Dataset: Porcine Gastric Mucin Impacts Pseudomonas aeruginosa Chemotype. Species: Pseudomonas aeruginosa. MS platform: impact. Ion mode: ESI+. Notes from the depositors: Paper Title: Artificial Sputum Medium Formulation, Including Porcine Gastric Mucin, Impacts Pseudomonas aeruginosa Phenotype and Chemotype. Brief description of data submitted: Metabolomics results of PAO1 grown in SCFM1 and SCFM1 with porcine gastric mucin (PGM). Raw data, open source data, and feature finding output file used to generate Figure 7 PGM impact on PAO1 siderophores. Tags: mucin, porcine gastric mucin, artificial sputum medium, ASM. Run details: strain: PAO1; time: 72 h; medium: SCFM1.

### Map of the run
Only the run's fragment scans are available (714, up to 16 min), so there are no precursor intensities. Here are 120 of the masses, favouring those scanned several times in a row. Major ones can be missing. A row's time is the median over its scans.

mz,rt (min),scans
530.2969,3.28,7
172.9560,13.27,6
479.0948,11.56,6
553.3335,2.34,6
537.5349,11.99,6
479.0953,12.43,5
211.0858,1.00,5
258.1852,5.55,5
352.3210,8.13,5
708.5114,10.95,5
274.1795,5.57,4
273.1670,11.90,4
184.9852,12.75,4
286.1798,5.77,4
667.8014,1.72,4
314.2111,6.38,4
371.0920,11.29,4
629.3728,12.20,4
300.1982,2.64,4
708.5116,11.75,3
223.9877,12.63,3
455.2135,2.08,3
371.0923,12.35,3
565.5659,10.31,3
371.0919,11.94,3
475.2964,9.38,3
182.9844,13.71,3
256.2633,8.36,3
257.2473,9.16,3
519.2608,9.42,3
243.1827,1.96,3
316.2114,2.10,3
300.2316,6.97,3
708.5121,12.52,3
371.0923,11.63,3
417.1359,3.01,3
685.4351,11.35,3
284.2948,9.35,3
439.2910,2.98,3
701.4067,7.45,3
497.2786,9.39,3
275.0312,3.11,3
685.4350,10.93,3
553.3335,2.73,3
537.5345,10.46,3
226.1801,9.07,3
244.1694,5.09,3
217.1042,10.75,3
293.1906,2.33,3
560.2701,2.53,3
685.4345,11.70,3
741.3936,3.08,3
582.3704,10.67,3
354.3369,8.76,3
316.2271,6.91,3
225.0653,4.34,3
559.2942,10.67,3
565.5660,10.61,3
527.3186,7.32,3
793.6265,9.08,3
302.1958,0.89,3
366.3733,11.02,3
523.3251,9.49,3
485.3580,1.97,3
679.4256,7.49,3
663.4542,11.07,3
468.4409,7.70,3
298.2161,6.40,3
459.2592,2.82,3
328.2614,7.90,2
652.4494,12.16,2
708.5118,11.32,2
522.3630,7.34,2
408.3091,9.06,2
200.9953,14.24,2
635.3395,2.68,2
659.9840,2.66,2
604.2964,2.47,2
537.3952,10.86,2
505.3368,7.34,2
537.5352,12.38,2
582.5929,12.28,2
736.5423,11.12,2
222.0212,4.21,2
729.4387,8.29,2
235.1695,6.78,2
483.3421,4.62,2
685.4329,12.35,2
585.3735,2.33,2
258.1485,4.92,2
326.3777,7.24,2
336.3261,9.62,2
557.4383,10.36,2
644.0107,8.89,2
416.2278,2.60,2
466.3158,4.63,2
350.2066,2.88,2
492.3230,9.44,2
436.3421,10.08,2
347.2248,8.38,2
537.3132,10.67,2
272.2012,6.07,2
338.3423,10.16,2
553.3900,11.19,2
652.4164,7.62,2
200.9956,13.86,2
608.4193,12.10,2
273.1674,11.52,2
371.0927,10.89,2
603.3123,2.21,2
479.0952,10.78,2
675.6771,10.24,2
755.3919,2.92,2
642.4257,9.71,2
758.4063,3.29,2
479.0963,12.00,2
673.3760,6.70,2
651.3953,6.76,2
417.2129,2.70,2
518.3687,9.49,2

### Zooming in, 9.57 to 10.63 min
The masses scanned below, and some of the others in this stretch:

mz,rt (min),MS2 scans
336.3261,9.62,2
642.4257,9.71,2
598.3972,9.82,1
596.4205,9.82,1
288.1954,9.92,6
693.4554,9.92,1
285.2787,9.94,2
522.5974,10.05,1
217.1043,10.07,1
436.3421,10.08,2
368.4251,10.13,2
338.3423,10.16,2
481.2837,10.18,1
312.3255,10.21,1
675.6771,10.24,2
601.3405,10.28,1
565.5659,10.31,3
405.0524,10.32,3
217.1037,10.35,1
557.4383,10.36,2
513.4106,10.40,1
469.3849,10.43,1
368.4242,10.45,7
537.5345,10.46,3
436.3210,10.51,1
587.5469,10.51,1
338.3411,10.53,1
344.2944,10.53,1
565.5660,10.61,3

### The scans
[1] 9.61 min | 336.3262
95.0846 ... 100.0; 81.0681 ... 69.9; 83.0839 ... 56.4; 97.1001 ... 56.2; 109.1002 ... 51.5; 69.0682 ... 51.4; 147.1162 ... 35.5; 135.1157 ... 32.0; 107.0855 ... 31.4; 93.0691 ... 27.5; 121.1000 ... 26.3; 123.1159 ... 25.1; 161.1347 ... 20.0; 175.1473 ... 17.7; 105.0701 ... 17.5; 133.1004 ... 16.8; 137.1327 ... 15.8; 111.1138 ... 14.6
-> Likely formula C22H41NO ([M+H]+, ion C22H42NO+). Confidence 0.92.
Fragment ions: 93.0691 C7H9+ | 95.0846 C7H11+ | 97.1001 C7H13+ | 105.0701 C8H9+ | 107.0855 C8H11+ | 109.1002 C8H13+ | 121.1000 C9H13+ | 123.1159 C9H15+ | 133.1004 C10H13+ | 135.1157 C10H15+ | 137.1327 C10H17+ loss of C12H25NO | 147.1162 C11H15+ | 175.1473 C13H19+

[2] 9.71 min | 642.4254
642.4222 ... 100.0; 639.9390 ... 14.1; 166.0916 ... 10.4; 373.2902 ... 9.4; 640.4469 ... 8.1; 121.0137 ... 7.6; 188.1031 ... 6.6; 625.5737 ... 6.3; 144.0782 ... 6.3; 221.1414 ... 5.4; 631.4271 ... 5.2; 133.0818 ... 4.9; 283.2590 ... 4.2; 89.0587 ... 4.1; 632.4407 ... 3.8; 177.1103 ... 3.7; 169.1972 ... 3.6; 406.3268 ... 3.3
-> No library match. No confident formula. Small ions: 89.0587 C4H9O2+. Possible markers: 89.0587 (polyethylene glycol unit).

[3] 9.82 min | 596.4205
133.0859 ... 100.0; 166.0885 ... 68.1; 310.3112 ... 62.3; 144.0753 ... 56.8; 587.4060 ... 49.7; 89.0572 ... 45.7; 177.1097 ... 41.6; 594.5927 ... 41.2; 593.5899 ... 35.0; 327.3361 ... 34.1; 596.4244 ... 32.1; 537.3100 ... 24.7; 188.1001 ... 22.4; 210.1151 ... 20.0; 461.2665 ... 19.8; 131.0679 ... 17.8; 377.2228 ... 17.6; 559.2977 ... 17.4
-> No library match. No confident formula. Small ions: 144.0753 C5H10N3O2+, 133.0859 C6H13O3+. Possible markers: 133.0859 (polyethylene glycol unit).

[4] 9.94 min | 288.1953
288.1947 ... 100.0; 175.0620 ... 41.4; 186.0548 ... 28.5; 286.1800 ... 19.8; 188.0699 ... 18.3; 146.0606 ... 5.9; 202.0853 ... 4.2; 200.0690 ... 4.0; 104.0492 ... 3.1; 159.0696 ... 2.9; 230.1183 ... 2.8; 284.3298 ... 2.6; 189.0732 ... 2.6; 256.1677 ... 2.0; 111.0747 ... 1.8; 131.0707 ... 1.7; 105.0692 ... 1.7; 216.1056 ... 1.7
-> Composition C18H26NO2+; not identified further. Confidence 1.00. Class: Quinolines and derivatives.
Fragment ions: 104.0492 C7H6N+ loss of C11H20O2 | 105.0692 C8H9+ loss of C10H17NO2 | 146.0606 C9H8NO+ loss of C9H18O | 175.0620 C10H9NO2+• | 188.0699 C11H10NO2+ loss of C7H16 | 202.0853 C12H12NO2+ loss of C6H14 | 230.1183 C14H16NO2+ loss of C4H10 | 256.1677 C17H22NO+ loss of CH4O | 288.1947 C18H26NO2+ (precursor)

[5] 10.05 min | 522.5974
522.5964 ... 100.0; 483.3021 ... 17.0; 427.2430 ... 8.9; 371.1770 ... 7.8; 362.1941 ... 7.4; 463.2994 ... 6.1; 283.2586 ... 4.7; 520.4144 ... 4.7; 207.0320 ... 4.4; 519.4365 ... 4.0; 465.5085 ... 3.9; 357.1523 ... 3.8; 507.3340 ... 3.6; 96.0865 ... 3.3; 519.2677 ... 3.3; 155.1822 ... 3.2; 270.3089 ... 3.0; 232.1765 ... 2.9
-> Tentative composition C36H76N+.

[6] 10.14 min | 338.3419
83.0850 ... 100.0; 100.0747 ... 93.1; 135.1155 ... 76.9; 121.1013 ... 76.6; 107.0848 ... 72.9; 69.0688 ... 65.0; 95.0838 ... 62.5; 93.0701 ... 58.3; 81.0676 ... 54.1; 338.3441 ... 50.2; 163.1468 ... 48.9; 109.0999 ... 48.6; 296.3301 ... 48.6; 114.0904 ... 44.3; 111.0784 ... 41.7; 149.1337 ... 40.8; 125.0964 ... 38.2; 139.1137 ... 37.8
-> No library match. Candidate ion formulas, none certain: C22H44NO+ 0.76. If right, neutral C22H43NO, [M+H]+. Assuming C22H44NO+: assigned ions: 296.3301 C20H42N+, 163.1468 C12H19+, 135.1155 C10H15+, 125.0964 C8H13O+, 121.1013 C9H13+, 114.0904 C6H12NO+, 109.0999 C8H13+, 107.0848 C8H11+, 100.0747 C5H10NO+, 93.0701 C7H9+, 83.0850 C6H11+, 69.0688 C5H9+. Neutral losses: C2H2O to 296.3301.

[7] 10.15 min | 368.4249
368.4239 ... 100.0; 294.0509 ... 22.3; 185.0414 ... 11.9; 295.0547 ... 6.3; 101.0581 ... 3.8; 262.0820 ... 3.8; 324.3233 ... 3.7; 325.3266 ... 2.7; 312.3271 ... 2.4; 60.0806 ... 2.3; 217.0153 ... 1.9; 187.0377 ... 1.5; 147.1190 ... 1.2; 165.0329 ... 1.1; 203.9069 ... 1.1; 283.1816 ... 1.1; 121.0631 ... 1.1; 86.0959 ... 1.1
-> Tentative composition C25H54N+. This scan alone may not settle the call.

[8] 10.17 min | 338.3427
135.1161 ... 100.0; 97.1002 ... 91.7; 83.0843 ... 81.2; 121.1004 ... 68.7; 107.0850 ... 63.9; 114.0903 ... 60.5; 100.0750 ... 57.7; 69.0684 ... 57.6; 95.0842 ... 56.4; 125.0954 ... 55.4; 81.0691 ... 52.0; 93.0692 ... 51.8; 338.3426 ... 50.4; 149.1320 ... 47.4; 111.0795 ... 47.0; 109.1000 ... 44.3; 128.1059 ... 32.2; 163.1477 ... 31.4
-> Composition C22H44NO+; not identified further. Confidence 1.00. Class: Fatty Acyls.
Fragment ions: 69.0684 C5H9+ | 81.0691 C6H9+ | 83.0843 C6H11+ | 93.0692 C7H9+ | 95.0842 C7H11+ | 97.1002 C7H13+ | 100.0750 C5H10NO+ | 107.0850 C8H11+ | 109.1000 C8H13+ | 111.0795 C7H11O+ | 114.0903 C6H12NO+ | 121.1004 C9H13+ | 125.0954 C8H13O+ | 128.1059 C7H14NO+ | 135.1161 C10H15+ | 149.1320 C11H17+ | 163.1477 C12H19+ | 338.3426 C22H44NO+ (precursor)

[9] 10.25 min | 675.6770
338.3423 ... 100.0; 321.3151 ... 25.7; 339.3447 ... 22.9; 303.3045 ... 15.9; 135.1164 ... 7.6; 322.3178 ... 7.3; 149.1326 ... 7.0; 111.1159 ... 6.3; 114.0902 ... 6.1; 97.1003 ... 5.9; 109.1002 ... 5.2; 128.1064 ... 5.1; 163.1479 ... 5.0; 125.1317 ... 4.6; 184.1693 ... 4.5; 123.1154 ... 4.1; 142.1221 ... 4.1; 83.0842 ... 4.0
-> Composition C44H87N2O2+; not identified further. Confidence 0.99. Class: Fatty Acyls.
Fragment ions: 83.0842 C6H11+ | 97.1003 C7H13+ | 109.1002 C8H13+ | 111.1159 C8H15+ | 114.0902 C6H12NO+ | 123.1154 C9H15+ | 125.1317 C9H17+ | 128.1064 C7H14NO+ | 135.1164 C10H15+ | 142.1221 C8H16NO+ | 149.1326 C11H17+ | 163.1479 C12H19+ | 184.1693 C11H22NO+ | 303.3045 C22H39+ | 321.3151 C22H41O+ | 338.3423 C22H44NO+

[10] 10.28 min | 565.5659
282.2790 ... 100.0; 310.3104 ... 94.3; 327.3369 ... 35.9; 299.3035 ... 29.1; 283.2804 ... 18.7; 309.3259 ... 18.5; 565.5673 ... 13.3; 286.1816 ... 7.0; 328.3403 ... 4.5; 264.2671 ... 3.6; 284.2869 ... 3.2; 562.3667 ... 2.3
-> Likely N-[2-(hexadecanoylamino)ethyl]octadecanamide, CCCCCCCCCCCCCCCCCC(=O)NCCNC(=O)CCCCCCCCCCCCCCC or a close isomer (C36H72N2O2, [M+H]+). Confidence 0.72.
Fragment ions: 282.2790 C18H36NO+ | 299.3035 C18H39N2O+ | 309.3259 C20H41N2+ | 310.3104 C20H40NO+ | 327.3369 C20H43N2O+ | 565.5673 C36H73N2O2+ (precursor)

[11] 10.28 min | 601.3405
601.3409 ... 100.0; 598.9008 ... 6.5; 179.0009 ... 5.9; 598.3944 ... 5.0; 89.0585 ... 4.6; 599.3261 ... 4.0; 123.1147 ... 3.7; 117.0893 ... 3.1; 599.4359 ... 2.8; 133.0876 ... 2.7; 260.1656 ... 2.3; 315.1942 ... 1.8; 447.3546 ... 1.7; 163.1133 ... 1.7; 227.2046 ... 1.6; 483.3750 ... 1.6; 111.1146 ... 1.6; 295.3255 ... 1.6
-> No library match. No confident formula. Small ions: 89.0585 C4H9O2+. Possible markers: 89.0585 (polyethylene glycol unit).

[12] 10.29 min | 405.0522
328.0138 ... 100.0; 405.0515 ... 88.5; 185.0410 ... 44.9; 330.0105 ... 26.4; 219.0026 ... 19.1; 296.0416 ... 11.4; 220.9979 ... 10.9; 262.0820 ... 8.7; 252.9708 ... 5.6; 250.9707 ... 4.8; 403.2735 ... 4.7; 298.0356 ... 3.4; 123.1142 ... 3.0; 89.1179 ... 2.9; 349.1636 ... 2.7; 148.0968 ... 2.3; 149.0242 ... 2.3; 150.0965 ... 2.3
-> Likely formula C24H18ClS2 ([M]+, ion C24H18ClS2+). Confidence 0.87.
Fragment ions: 185.0410 C12H9S+ | 219.0026 C12H8ClS+ loss of C12H10S | 296.0416 C18H13ClS+• | 328.0138 C18H13ClS2+• | 405.0515 C24H18ClS2+ (precursor)
Candidates for C24H18ClS2 [M]+, with the chance of each: Clc1ccc(Sc2ccc([S+](c3ccccc3)c3ccccc3)cc2)cc1 (in silico) 18% | (4-chlorophenyl)-phenyl-(4-phenylsulfanylphenyl)sulfanium, Clc1ccc([S+](c2ccccc2)c2ccc(Sc3ccccc3)cc2)cc1 8% | not listed 74%

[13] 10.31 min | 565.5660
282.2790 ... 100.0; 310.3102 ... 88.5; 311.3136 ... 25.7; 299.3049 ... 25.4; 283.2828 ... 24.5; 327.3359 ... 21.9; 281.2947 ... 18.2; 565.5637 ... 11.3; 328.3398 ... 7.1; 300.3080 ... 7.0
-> Likely N-[2-(hexadecanoylamino)ethyl]octadecanamide, CCCCCCCCCCCCCCCCCC(=O)NCCNC(=O)CCCCCCCCCCCCCCC or a close isomer (C36H72N2O2, [M+H]+). Confidence 0.73. Class: Fatty Acyls.
Fragment ions: 281.2947 C18H37N2+ | 282.2790 C18H36NO+ | 299.3049 C18H39N2O+ | 310.3102 C20H40NO+ | 327.3359 C20H43N2O+ | 565.5637 C36H73N2O2+ (precursor)

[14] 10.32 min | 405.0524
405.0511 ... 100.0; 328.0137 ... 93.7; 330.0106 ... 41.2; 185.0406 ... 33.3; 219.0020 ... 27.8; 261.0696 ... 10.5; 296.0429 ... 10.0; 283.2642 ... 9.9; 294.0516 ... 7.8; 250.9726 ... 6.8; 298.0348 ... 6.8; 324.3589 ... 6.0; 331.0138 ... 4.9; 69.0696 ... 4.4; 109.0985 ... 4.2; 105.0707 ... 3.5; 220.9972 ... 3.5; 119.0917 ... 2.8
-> Likely formula C24H18ClS2 ([M]+, ion C24H18ClS2+). Confidence 0.87.
Fragment ions: 69.0696 C5H9+ | 185.0406 C12H9S+ | 219.0020 C12H8ClS+ loss of C12H10S | 250.9726 C12H8ClS2+ loss of C12H10 | 296.0429 C18H13ClS+• | 328.0137 C18H13ClS2+• | 405.0511 C24H18ClS2+ (precursor)
Candidates for C24H18ClS2 [M]+, with the chance of each: Clc1ccc(Sc2ccc([S+](c3ccccc3)c3ccccc3)cc2)cc1 (in silico) 18% | (4-chlorophenyl)-phenyl-(4-phenylsulfanylphenyl)sulfanium, Clc1ccc([S+](c2ccccc2)c2ccc(Sc3ccccc3)cc2)cc1 8% | not listed 74%

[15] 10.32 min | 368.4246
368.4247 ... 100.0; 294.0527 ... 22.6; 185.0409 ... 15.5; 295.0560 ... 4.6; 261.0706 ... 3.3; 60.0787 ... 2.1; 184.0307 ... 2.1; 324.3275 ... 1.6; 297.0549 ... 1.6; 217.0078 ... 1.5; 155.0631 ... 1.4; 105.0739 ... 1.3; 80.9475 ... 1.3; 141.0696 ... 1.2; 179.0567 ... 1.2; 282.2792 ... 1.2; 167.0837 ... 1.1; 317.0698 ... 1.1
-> Tentative composition C25H54N+. This scan alone may not settle the call.

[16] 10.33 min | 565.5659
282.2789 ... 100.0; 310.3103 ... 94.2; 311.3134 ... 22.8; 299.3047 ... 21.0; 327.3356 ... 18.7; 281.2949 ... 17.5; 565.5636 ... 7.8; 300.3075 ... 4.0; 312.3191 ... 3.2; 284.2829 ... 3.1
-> Likely N-[2-(hexadecanoylamino)ethyl]octadecanamide, CCCCCCCCCCCCCCCCCC(=O)NCCNC(=O)CCCCCCCCCCCCCCC or a close isomer (C36H72N2O2, [M+H]+). Confidence 0.73. Class: Fatty Acyls.
Fragment ions: 281.2949 C18H37N2+ | 282.2789 C18H36NO+ | 299.3047 C18H39N2O+ | 310.3103 C20H40NO+ | 327.3356 C20H43N2O+ | 565.5636 C36H73N2O2+ (precursor)

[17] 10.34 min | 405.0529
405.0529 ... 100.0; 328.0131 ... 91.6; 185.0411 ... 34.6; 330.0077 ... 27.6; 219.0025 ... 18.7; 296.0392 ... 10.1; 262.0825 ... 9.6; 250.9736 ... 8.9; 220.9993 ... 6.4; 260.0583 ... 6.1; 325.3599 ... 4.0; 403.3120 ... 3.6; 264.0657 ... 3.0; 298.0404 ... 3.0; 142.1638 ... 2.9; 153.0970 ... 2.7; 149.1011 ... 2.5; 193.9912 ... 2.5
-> Likely formula C24H18ClS2 ([M]+, ion C24H18ClS2+). Confidence 0.86.
Fragment ions: 185.0411 C12H9S+ | 219.0025 C12H8ClS+ loss of C12H10S | 250.9736 C12H8ClS2+ loss of C12H10 | 328.0131 C18H13ClS2+• | 405.0529 C24H18ClS2+ (precursor)
Candidates for C24H18ClS2 [M]+, with the chance of each: Clc1ccc(Sc2ccc([S+](c3ccccc3)c3ccccc3)cc2)cc1 (in silico) 18% | (4-chlorophenyl)-phenyl-(4-phenylsulfanylphenyl)sulfanium, Clc1ccc([S+](c2ccccc2)c2ccc(Sc3ccccc3)cc2)cc1 8% | not listed 74%

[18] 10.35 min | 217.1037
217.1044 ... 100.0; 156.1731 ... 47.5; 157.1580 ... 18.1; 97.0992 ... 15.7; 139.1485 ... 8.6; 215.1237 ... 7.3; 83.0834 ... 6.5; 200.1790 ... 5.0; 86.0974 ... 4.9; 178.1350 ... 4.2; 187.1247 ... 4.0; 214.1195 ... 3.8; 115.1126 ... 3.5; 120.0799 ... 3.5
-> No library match. No confident formula. Small ions: 120.0799 C8H10N+.

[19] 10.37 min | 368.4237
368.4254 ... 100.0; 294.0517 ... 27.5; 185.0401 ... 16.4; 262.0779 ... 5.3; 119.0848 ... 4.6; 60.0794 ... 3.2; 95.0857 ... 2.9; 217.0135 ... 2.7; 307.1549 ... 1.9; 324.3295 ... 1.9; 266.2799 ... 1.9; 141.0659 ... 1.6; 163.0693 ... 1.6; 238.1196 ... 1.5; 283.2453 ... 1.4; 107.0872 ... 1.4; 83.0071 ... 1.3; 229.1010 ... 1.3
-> Tentative composition C25H54N+. This scan alone may not settle the call.

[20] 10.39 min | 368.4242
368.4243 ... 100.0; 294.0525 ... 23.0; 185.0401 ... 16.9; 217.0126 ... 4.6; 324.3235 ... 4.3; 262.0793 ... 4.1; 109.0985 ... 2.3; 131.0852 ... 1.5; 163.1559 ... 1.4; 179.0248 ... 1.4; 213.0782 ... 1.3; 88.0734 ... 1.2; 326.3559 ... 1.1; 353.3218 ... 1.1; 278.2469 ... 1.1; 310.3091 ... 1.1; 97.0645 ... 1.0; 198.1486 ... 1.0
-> Tentative composition C25H54N+. This scan alone may not settle the call.

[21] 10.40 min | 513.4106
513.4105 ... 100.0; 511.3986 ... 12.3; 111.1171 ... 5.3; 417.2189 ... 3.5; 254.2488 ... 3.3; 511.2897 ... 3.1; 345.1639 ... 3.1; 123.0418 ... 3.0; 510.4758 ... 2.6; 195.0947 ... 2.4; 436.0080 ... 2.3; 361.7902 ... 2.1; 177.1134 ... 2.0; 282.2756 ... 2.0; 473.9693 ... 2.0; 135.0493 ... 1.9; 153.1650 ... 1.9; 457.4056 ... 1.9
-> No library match. No confident formula. Small ions: 111.1171 C8H15+.

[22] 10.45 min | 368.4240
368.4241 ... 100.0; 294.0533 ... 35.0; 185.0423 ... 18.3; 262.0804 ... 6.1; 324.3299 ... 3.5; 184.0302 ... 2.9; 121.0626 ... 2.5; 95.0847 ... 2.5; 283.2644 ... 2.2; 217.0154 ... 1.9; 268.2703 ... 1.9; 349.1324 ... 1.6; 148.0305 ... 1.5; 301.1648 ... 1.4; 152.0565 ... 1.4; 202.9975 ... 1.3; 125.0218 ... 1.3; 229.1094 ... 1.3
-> Tentative composition C25H54N+. This scan alone may not settle the call.

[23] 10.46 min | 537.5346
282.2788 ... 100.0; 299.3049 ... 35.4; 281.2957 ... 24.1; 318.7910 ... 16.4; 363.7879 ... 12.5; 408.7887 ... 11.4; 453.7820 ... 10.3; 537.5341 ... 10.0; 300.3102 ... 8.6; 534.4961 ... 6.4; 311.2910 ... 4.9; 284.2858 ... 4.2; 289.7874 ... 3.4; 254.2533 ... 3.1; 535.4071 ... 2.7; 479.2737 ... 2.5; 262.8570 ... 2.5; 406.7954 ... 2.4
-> Likely formula C34H68N2O2 ([M+H]+, ion C34H69N2O2+). This scan alone may not settle the call. Confidence 0.79.
Fragment ions: 281.2957 C18H37N2+ | 282.2788 C18H36NO+ | 299.3049 C18H39N2O+ | 537.5341 C34H69N2O2+ (precursor)
Candidates for C34H68N2O2 [M+H]+, with the chance of each: N-[2-(hexadecanoylamino)ethyl]hexadecanamide, CCCCCCCCCCCCCCCC(=O)NCCNC(=O)CCCCCCCCCCCCCCC 31% | 2-hexyl-N-[2-(2-hexyldecanoylamino)ethyl]decanamide, CCCCCCCCC(CCCCCC)C(=O)NCCNC(=O)C(CCCCCC)CCCCCCCC 3% | not listed 66%

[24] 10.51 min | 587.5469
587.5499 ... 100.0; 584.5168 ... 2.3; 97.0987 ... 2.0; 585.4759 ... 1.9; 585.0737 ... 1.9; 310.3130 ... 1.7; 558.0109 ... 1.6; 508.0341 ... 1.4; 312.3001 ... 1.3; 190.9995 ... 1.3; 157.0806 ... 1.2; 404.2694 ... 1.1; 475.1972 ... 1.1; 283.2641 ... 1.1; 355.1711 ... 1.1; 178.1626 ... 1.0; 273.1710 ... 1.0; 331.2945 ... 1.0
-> Composition C36H72N2NaO2+; not identified further. Another ion of the same compound would help confirm this.

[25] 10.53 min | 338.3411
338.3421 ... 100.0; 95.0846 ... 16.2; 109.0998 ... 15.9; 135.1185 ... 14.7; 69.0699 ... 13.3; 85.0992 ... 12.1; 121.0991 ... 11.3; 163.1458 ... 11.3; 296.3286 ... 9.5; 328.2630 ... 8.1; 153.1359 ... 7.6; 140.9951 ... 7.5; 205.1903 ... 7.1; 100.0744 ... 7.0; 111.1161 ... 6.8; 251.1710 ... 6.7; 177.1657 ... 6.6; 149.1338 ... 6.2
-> Tentative composition C22H44NO+.

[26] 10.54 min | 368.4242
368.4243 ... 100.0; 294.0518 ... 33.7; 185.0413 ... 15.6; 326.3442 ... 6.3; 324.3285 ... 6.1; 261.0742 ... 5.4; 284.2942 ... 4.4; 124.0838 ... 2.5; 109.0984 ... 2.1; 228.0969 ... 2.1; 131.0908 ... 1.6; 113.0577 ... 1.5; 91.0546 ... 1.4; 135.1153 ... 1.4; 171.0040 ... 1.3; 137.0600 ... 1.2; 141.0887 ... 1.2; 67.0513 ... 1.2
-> Tentative composition C25H54N+. This scan alone may not settle the call.

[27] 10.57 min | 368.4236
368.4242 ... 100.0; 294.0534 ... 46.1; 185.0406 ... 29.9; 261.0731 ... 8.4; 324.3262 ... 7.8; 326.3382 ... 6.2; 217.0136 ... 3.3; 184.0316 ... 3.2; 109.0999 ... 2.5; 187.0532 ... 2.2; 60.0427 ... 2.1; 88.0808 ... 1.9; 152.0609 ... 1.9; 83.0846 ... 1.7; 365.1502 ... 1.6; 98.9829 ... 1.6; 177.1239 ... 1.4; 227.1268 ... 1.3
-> Tentative composition C25H54N+. This scan alone may not settle the call.

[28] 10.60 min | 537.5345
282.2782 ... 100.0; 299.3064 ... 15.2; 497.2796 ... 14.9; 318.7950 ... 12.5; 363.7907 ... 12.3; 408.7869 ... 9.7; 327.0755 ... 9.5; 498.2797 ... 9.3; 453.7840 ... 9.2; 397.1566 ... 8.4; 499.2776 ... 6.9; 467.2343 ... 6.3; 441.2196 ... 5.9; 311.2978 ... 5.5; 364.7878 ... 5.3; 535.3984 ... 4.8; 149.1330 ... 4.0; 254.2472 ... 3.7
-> Likely formula C34H68N2O2 ([M+H]+, ion C34H69N2O2+). Confidence 0.82. Class: Fatty Acyls.
Fragment ions: 282.2782 C18H36NO+ | 299.3064 C18H39N2O+
Candidates for C34H68N2O2 [M+H]+, with the chance of each: N-[2-(hexadecanoylamino)ethyl]hexadecanamide, CCCCCCCCCCCCCCCC(=O)NCCNC(=O)CCCCCCCCCCCCCCC 38% | 2-hexyl-N-[2-(2-hexyldecanoylamino)ethyl]decanamide, CCCCCCCCC(CCCCCC)C(=O)NCCNC(=O)C(CCCCCC)CCCCCCCC 4% | not listed 58%

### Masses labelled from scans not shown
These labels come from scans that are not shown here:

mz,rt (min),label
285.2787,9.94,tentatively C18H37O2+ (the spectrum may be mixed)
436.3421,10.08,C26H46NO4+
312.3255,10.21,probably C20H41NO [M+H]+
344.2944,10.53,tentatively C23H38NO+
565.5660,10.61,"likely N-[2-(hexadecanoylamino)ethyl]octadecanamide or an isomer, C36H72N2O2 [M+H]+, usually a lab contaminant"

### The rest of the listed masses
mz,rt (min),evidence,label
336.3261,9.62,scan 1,probably C22H41NO [M+H]+
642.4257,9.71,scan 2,unknown
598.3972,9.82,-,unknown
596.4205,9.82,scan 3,unknown
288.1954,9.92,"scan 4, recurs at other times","C18H26NO2+ (perhaps background, or a peak's tail)"
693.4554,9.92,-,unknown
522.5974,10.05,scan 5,tentatively C36H76N+
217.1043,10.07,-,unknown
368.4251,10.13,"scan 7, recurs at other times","tentatively C25H54N+ (perhaps background, or a peak's tail)"
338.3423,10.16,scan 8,C22H44NO+
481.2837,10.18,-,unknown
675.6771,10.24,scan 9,C44H87N2O2+
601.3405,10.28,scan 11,unknown
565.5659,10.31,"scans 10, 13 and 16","likely N-[2-(hexadecanoylamino)ethyl]octadecanamide or an isomer, C36H72N2O2 [M+H]+, usually a lab contaminant"
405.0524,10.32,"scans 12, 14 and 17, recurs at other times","probably C24H18ClS2 [M]+ (perhaps background, or a peak's tail)"
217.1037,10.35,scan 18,unknown
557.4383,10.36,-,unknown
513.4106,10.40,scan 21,unknown
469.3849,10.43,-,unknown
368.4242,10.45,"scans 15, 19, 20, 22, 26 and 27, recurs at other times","tentatively C25H54N+ (perhaps background, or a peak's tail)"
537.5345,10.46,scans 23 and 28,probably C34H68N2O2 [M+H]+
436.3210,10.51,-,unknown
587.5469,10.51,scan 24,probably C36H72N2NaO2+
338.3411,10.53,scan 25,tentatively C22H44NO+